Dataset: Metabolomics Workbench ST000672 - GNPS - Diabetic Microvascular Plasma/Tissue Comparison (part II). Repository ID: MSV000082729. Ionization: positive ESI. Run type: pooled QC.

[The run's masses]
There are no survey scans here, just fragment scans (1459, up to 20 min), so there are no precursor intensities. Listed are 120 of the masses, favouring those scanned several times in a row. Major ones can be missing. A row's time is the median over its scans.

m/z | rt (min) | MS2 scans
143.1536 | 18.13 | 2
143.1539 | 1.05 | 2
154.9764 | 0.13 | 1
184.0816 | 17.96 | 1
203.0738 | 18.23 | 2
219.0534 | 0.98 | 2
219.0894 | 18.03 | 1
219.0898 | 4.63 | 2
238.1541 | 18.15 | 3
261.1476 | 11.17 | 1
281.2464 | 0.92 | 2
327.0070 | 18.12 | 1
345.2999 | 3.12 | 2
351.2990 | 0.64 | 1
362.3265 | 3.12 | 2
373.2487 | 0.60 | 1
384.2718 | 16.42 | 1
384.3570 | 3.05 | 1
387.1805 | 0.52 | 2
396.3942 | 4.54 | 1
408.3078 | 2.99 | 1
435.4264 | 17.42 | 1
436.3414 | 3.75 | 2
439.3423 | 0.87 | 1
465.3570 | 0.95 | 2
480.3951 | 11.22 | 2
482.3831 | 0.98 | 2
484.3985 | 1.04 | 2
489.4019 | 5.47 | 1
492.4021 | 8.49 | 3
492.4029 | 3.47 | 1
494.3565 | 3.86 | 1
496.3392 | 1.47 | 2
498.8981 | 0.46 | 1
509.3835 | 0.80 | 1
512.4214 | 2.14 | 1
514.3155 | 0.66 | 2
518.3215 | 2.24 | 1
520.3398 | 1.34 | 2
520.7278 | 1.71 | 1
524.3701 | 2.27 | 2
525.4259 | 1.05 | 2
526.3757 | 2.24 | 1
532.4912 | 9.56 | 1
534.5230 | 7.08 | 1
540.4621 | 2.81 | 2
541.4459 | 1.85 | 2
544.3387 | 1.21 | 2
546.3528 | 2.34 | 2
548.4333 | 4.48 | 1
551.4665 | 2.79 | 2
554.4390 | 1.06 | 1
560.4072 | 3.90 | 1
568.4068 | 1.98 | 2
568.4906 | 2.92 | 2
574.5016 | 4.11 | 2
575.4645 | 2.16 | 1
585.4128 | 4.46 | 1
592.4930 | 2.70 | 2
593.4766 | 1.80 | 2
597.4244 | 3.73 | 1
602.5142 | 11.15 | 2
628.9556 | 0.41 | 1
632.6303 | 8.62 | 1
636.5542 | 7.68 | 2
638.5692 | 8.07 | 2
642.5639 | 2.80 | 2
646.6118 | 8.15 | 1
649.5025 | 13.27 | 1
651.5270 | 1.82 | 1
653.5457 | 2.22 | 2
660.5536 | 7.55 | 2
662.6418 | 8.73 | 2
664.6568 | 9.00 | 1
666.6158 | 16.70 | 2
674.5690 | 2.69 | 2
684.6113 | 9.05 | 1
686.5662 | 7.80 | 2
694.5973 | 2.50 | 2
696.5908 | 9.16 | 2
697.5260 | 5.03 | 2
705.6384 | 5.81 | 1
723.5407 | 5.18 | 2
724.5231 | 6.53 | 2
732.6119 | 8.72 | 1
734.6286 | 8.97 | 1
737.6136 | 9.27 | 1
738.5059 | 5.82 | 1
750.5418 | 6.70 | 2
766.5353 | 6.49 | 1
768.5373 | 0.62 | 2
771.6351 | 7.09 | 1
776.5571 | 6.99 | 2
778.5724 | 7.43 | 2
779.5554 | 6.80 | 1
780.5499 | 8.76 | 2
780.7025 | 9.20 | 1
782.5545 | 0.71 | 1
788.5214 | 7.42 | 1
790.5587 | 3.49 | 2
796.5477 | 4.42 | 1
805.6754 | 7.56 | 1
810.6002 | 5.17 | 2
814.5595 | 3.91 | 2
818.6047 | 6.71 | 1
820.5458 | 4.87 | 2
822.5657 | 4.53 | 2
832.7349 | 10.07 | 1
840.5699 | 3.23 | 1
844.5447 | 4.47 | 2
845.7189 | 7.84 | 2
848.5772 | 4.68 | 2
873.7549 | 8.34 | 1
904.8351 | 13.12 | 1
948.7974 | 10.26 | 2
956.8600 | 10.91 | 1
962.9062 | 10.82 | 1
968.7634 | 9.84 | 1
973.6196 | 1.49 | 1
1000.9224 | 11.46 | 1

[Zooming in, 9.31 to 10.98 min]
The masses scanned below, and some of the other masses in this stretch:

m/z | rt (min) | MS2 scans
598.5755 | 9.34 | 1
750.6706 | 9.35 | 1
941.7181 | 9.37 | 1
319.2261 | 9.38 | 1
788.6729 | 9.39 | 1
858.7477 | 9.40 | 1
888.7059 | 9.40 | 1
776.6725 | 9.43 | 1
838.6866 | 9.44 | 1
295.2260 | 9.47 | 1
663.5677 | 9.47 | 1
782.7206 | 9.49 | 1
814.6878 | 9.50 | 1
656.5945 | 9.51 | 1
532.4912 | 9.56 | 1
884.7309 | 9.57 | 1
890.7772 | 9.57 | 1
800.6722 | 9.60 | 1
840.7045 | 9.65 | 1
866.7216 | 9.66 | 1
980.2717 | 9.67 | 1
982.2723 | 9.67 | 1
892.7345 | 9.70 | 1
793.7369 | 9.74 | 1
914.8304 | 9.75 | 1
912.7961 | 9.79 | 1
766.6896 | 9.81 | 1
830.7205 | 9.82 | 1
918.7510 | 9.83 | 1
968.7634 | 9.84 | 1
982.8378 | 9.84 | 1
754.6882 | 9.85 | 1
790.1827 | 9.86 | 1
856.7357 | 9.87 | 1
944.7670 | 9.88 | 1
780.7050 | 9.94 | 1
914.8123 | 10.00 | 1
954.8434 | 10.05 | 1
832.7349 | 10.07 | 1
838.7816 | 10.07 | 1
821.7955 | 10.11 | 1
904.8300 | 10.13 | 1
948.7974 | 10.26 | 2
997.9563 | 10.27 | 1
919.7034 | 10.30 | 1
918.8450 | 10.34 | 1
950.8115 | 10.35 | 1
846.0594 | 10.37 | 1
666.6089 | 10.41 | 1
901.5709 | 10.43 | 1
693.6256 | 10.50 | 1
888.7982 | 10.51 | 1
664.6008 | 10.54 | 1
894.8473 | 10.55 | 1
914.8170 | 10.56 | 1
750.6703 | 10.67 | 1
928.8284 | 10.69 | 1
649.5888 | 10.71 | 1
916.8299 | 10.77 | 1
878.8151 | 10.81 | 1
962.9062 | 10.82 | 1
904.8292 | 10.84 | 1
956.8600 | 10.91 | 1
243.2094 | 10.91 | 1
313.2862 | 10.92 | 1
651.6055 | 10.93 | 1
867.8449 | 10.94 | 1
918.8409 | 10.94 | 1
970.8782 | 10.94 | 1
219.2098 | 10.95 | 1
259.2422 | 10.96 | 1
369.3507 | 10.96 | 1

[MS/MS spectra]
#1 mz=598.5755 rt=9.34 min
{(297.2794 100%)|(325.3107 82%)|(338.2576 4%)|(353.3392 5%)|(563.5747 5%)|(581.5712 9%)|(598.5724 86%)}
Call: Ranked ion formulas (unconfirmed): C37H76NO4+ 0.64. If C37H76NO4+: peaks explained: 325.3107 C21H41O2+, 297.2794 C19H37O2+.

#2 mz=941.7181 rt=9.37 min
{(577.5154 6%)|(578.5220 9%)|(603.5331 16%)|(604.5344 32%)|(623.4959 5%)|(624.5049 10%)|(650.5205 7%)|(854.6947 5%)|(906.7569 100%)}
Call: Tentative composition C59H98NaO7+. This ion alone may not settle the call.

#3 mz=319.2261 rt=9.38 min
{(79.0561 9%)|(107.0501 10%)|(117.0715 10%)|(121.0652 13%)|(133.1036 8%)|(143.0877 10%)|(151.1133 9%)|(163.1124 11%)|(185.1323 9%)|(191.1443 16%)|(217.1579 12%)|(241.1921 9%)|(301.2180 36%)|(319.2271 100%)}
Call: Ion formula C20H31O3+; adduct and structure open. (p = 1.00).
Chance of each structure for C20H32O4 [M+H-H2O]+:
Prostaglandin A1, CCCCCC(O)C=CC1C=CC(=O)C1CCCCCCC(=O)O: 0.28
something else: 0.72
Fragment ions:
107.0501 C7H7O+
121.0652 C8H9O+
163.1124 C11H15O+
185.1323 C14H17+
191.1443 C13H19O+
217.1579 C15H21O+
301.2180 C20H29O2+ loss of H2O
319.2271 C20H31O3+ (precursor)

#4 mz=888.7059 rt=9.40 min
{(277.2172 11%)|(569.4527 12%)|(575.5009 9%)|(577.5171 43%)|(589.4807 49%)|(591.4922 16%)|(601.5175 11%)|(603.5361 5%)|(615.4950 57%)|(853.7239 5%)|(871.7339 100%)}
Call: Ion formula C57H94NO6+; adduct and structure open. This scan alone may not settle the call.

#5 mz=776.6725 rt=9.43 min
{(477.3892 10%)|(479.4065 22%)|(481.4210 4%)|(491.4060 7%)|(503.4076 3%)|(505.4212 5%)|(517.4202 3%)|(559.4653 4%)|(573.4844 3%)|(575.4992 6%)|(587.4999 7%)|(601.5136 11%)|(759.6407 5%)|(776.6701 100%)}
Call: Level 4: C48H90NO6+.
Fragment ions:
503.4076 C32H55O4+
776.6701 C48H90NO6+ (precursor)

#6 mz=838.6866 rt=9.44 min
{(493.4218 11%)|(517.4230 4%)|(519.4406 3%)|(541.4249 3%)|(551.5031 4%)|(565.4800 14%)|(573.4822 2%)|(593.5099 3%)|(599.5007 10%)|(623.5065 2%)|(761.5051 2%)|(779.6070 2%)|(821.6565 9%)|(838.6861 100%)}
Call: Formula only (level 4): ion C53H92NO6+; adduct uncertain.
Fragment ions:
517.4230 C33H57O4+
519.4406 C33H59O4+
541.4249 C35H57O4+
551.5031 C35H67O4+
599.5007 C39H67O4+
623.5065 C41H67O4+
838.6861 C53H92NO6+ (precursor)

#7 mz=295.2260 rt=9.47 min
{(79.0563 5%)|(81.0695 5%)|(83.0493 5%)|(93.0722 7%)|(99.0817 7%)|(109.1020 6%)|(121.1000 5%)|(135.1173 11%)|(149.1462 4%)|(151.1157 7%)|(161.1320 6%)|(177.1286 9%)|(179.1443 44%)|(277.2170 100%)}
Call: [M+H]+ of C18H30O3. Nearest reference: FA 18:3;O; the fit is partial. Belongs to fatty acid.
Fragment ions:
81.0695 C6H9+
109.1020 C8H13+
135.1173 C10H15+
161.1320 C12H17+
177.1286 C12H17O+
179.1443 C12H19O+
277.2170 C18H29O2+ loss of H2O

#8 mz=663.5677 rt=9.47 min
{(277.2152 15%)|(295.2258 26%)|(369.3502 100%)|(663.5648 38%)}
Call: C45H75O3+; most likely C45H74O3 as [M+H]+. No structure assigned. (p = 1.00). Likely class: Steroids and steroid derivatives.
Chance of each structure for C45H74O3 [M+H]+:
CCCCCc1oc(CCCCCCC(=O)OC2CCC3(C)C(=CCC4C3CCC3(C)C(C(C)CCCC(C)C)CCC43)C2)c(C)c1C: 0.14
something else: 0.86
Fragment ions:
277.2152 C18H29O2+
295.2258 C18H31O3+
369.3502 C27H45+
663.5648 C45H75O3+ (precursor)

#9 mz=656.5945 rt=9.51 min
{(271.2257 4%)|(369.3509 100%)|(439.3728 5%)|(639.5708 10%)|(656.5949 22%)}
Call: Tentative composition C43H78NO3+. (p = 0.80). Likely class: Steroids and steroid derivatives.
Fragment ions:
271.2257 C16H31O3+
369.3509 C27H45+
639.5708 C43H75O3+ loss of NH3
656.5949 C43H78NO3+ (precursor)

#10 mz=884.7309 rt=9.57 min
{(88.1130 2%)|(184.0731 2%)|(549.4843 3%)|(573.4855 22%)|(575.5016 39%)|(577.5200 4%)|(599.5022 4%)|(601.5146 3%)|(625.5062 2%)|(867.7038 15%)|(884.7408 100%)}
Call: Tentative composition C55H98NO7+.
Fragment ions:
573.4855 C37H65O4+
575.5016 C37H67O4+
577.5200 C37H69O4+
599.5022 C39H67O4+
625.5062 C37H69O7+
867.7038 C55H95O7+ loss of NH3
884.7408 C55H98NO7+ (precursor)

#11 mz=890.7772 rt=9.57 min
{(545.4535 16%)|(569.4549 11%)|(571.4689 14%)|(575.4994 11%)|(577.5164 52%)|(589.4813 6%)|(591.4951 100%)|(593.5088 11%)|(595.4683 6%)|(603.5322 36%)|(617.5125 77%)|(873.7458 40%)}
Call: Tentative composition C55H104NO7+. This scan alone may not settle the call.

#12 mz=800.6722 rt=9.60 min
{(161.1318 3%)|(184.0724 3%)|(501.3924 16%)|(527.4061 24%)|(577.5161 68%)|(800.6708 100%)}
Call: Tentative composition C48H91NNaO6+. This ion alone may not settle the call. (p = 0.84).
Fragment ions:
161.1318 C12H17+
501.3924 C30H54NaO4+
527.4061 C32H56NaO4+
577.5161 C35H70NaO4+
800.6708 C48H91NNaO6+ (precursor)

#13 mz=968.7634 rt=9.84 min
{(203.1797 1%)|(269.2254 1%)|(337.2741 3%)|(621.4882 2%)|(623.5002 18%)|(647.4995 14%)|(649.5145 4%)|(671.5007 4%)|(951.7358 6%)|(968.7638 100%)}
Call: The ion is best explained as C63H102NO6+.
Fragment ions:
203.1797 C15H23+
269.2254 C20H29+
337.2741 C21H37O3+
621.4882 C41H65O4+
671.5007 C45H67O4+
968.7638 C63H102NO6+ (precursor)

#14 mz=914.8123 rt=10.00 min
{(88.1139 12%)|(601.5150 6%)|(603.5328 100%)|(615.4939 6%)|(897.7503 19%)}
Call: C58H108NO6+; most likely C58H104O6 as [M+NH4]+. No structure assigned. (p = 0.99). Likely class: Glycerolipids.
Fragment ions:
603.5328 C39H71O4+

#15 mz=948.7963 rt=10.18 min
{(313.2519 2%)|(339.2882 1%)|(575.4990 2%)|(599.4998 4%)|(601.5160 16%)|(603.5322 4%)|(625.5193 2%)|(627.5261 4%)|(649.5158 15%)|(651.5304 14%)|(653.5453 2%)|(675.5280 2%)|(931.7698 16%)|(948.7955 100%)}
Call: The ion is best explained as C61H106NO6+.
Fragment ions:
313.2519 C22H33O+
339.2882 C21H39O3+
603.5322 C39H71O4+
625.5193 C41H69O4+
627.5261 C40H69NO4+•
948.7955 C61H106NO6+ (precursor)

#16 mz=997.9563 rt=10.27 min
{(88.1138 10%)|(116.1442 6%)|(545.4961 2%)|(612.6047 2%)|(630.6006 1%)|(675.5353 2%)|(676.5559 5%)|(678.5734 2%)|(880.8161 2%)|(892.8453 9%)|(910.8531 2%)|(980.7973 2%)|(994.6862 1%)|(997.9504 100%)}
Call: By mass alone: 116.1442 C7H18N+.

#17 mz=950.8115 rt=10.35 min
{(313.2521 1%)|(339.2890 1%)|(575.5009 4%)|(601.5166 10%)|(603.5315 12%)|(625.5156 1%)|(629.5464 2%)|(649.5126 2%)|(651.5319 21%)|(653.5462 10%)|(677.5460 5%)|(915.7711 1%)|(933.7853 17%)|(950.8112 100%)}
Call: Tentative composition C61H106NO6+. The selected precursor is its M+2 isotope peak.

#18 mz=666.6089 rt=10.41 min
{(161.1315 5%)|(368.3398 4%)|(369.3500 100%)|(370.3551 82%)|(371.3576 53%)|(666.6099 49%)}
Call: Tentative composition C45H78NO2+. The selected precursor is its M+2 isotope peak.

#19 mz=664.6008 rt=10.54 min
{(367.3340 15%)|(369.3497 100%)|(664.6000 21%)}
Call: [M+NH4]+ of CE 18:3, C45H74O2 (rule-based lipid annotation).

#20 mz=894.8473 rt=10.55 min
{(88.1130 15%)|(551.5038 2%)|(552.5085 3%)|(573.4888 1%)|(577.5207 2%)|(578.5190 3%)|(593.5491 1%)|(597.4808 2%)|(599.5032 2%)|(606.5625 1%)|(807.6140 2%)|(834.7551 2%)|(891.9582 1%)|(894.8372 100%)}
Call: Ion formula C56H112NO6+; adduct and structure open. (p = 0.91). Likely class: Glycerolipids. This scan alone may not settle the call.
Fragment ions:
551.5038 C35H67O4+
593.5491 C38H73O4+

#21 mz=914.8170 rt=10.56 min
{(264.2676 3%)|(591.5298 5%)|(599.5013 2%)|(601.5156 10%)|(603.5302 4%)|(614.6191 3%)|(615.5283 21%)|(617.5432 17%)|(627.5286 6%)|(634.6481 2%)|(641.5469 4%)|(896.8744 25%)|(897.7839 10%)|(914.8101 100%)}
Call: The ion is best explained as C58H108NO6+.
Fragment ions:
264.2676 C18H34N+
599.5013 C39H67O4+
634.6481 C42H84NO2+
914.8101 C58H108NO6+ (precursor)

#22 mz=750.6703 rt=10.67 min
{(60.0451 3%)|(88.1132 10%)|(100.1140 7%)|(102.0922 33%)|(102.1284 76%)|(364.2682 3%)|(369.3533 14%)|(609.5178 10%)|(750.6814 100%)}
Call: By mass alone: 102.1284 C6H16N+, 102.0922 C5H12NO+, 88.1132 C5H14N+.

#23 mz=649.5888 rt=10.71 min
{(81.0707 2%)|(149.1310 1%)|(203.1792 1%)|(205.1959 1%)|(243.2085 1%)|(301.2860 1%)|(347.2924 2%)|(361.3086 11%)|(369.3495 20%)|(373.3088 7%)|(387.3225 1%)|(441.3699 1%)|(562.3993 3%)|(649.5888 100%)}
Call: Tentative composition C45H77O2+. This scan alone may not settle the call.

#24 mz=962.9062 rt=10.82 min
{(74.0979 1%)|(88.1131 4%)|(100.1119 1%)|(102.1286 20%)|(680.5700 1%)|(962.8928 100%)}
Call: Tentative composition C61H120NO6+. This scan alone may not settle the call. (p = 0.71)

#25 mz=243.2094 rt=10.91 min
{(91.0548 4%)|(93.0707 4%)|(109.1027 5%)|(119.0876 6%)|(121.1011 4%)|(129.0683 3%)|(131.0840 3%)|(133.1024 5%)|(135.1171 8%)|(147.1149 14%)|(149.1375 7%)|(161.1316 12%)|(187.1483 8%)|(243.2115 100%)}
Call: Precursor loses C4H8 to 187.1483. By mass alone: 135.1171 C10H15+, 121.1011 C9H13+, 93.0707 C7H9+, 91.0548 C7H7+.

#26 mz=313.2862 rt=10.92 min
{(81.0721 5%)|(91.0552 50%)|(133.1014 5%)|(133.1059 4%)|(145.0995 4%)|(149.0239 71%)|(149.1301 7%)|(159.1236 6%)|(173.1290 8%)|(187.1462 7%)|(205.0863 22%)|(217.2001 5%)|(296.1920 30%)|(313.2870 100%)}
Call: By mass alone: 91.0552 C7H7+.

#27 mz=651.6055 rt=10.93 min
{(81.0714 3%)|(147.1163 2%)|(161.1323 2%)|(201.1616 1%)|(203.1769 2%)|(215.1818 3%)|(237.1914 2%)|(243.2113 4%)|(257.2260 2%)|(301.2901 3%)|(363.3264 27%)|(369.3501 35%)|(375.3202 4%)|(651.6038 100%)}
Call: Ranked ion formulas (unconfirmed): C45H79O2+ 0.85. The first would be C45H78O2 as [M+H]+. If C45H79O2+: fragment formulas: 369.3501 C27H45+, 363.3264 C24H43O2+, 301.2901 C22H37+, 257.2260 C19H29+, 243.2113 C18H27+, 161.1323 C12H17+, 147.1163 C11H15+.

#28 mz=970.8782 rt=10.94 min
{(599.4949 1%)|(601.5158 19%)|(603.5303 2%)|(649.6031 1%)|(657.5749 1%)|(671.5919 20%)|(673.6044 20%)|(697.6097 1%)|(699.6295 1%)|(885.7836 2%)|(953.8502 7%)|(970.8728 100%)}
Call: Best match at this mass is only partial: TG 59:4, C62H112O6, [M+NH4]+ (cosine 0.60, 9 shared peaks).

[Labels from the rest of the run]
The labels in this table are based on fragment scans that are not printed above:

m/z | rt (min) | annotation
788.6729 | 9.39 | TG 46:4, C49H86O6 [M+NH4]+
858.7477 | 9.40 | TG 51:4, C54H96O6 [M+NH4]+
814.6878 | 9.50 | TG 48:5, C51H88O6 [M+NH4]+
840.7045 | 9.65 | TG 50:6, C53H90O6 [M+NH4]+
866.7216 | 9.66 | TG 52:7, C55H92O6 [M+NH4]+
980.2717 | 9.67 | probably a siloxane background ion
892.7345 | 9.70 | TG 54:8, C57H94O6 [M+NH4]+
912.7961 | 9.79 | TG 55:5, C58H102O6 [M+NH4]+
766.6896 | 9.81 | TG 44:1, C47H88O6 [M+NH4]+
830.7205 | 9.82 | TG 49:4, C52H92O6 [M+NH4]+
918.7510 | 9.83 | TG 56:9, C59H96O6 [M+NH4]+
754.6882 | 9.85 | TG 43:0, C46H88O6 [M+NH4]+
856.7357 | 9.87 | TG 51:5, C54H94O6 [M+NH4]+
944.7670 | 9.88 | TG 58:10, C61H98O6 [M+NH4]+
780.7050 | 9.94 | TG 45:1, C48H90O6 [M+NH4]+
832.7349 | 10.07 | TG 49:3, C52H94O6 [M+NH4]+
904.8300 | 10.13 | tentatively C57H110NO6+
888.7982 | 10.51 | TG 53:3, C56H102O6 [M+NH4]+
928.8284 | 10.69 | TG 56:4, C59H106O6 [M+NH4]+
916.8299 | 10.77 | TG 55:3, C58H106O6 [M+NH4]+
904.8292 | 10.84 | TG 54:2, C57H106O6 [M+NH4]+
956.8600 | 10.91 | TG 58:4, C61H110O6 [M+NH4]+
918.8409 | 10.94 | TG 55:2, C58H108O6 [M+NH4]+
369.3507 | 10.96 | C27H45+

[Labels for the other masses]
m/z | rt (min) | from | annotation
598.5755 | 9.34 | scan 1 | unknown
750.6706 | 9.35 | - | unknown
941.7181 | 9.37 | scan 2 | tentatively C59H98NaO7+
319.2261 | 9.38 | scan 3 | C20H31O3+
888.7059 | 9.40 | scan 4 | probably C57H94NO6+
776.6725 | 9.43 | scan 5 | C48H90NO6+
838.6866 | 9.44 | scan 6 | C53H92NO6+
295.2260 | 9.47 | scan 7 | tentatively FA 18:3;O or an isomer, C18H30O3 [M+H]+
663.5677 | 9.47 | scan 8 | probably C45H74O3 [M+H]+
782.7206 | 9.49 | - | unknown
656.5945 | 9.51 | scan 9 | tentatively C43H78NO3+
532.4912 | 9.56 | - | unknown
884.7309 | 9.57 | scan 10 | tentatively C55H98NO7+
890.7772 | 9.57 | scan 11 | tentatively C55H104NO7+
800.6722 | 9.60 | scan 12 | tentatively C48H91NNaO6+
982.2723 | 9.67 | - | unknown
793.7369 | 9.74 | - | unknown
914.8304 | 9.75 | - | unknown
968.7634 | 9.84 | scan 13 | C63H102NO6+
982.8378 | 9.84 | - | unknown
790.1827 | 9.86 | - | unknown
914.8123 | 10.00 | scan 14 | probably C58H104O6 [M+NH4]+
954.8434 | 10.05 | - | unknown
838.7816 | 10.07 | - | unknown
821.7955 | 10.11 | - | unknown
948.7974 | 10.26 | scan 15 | C61H106NO6+
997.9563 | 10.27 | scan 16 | unknown
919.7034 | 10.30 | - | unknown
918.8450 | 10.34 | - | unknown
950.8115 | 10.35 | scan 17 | perhaps an isotope peak of C61H106NO6+
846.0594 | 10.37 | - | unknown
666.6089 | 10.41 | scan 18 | perhaps an isotope peak of C45H78NO2+
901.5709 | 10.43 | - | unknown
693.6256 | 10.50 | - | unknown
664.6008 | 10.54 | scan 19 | CE 18:3, C45H74O2 [M+NH4]+
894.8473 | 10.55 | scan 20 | probably C56H112NO6+
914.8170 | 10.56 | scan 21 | C58H108NO6+
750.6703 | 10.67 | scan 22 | unknown
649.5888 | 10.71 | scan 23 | tentatively C45H77O2+
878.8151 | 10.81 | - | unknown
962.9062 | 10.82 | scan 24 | tentatively C61H120NO6+
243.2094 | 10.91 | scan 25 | unknown
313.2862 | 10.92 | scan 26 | unknown
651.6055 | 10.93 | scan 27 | unknown
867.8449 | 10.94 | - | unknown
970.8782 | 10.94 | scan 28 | unknown
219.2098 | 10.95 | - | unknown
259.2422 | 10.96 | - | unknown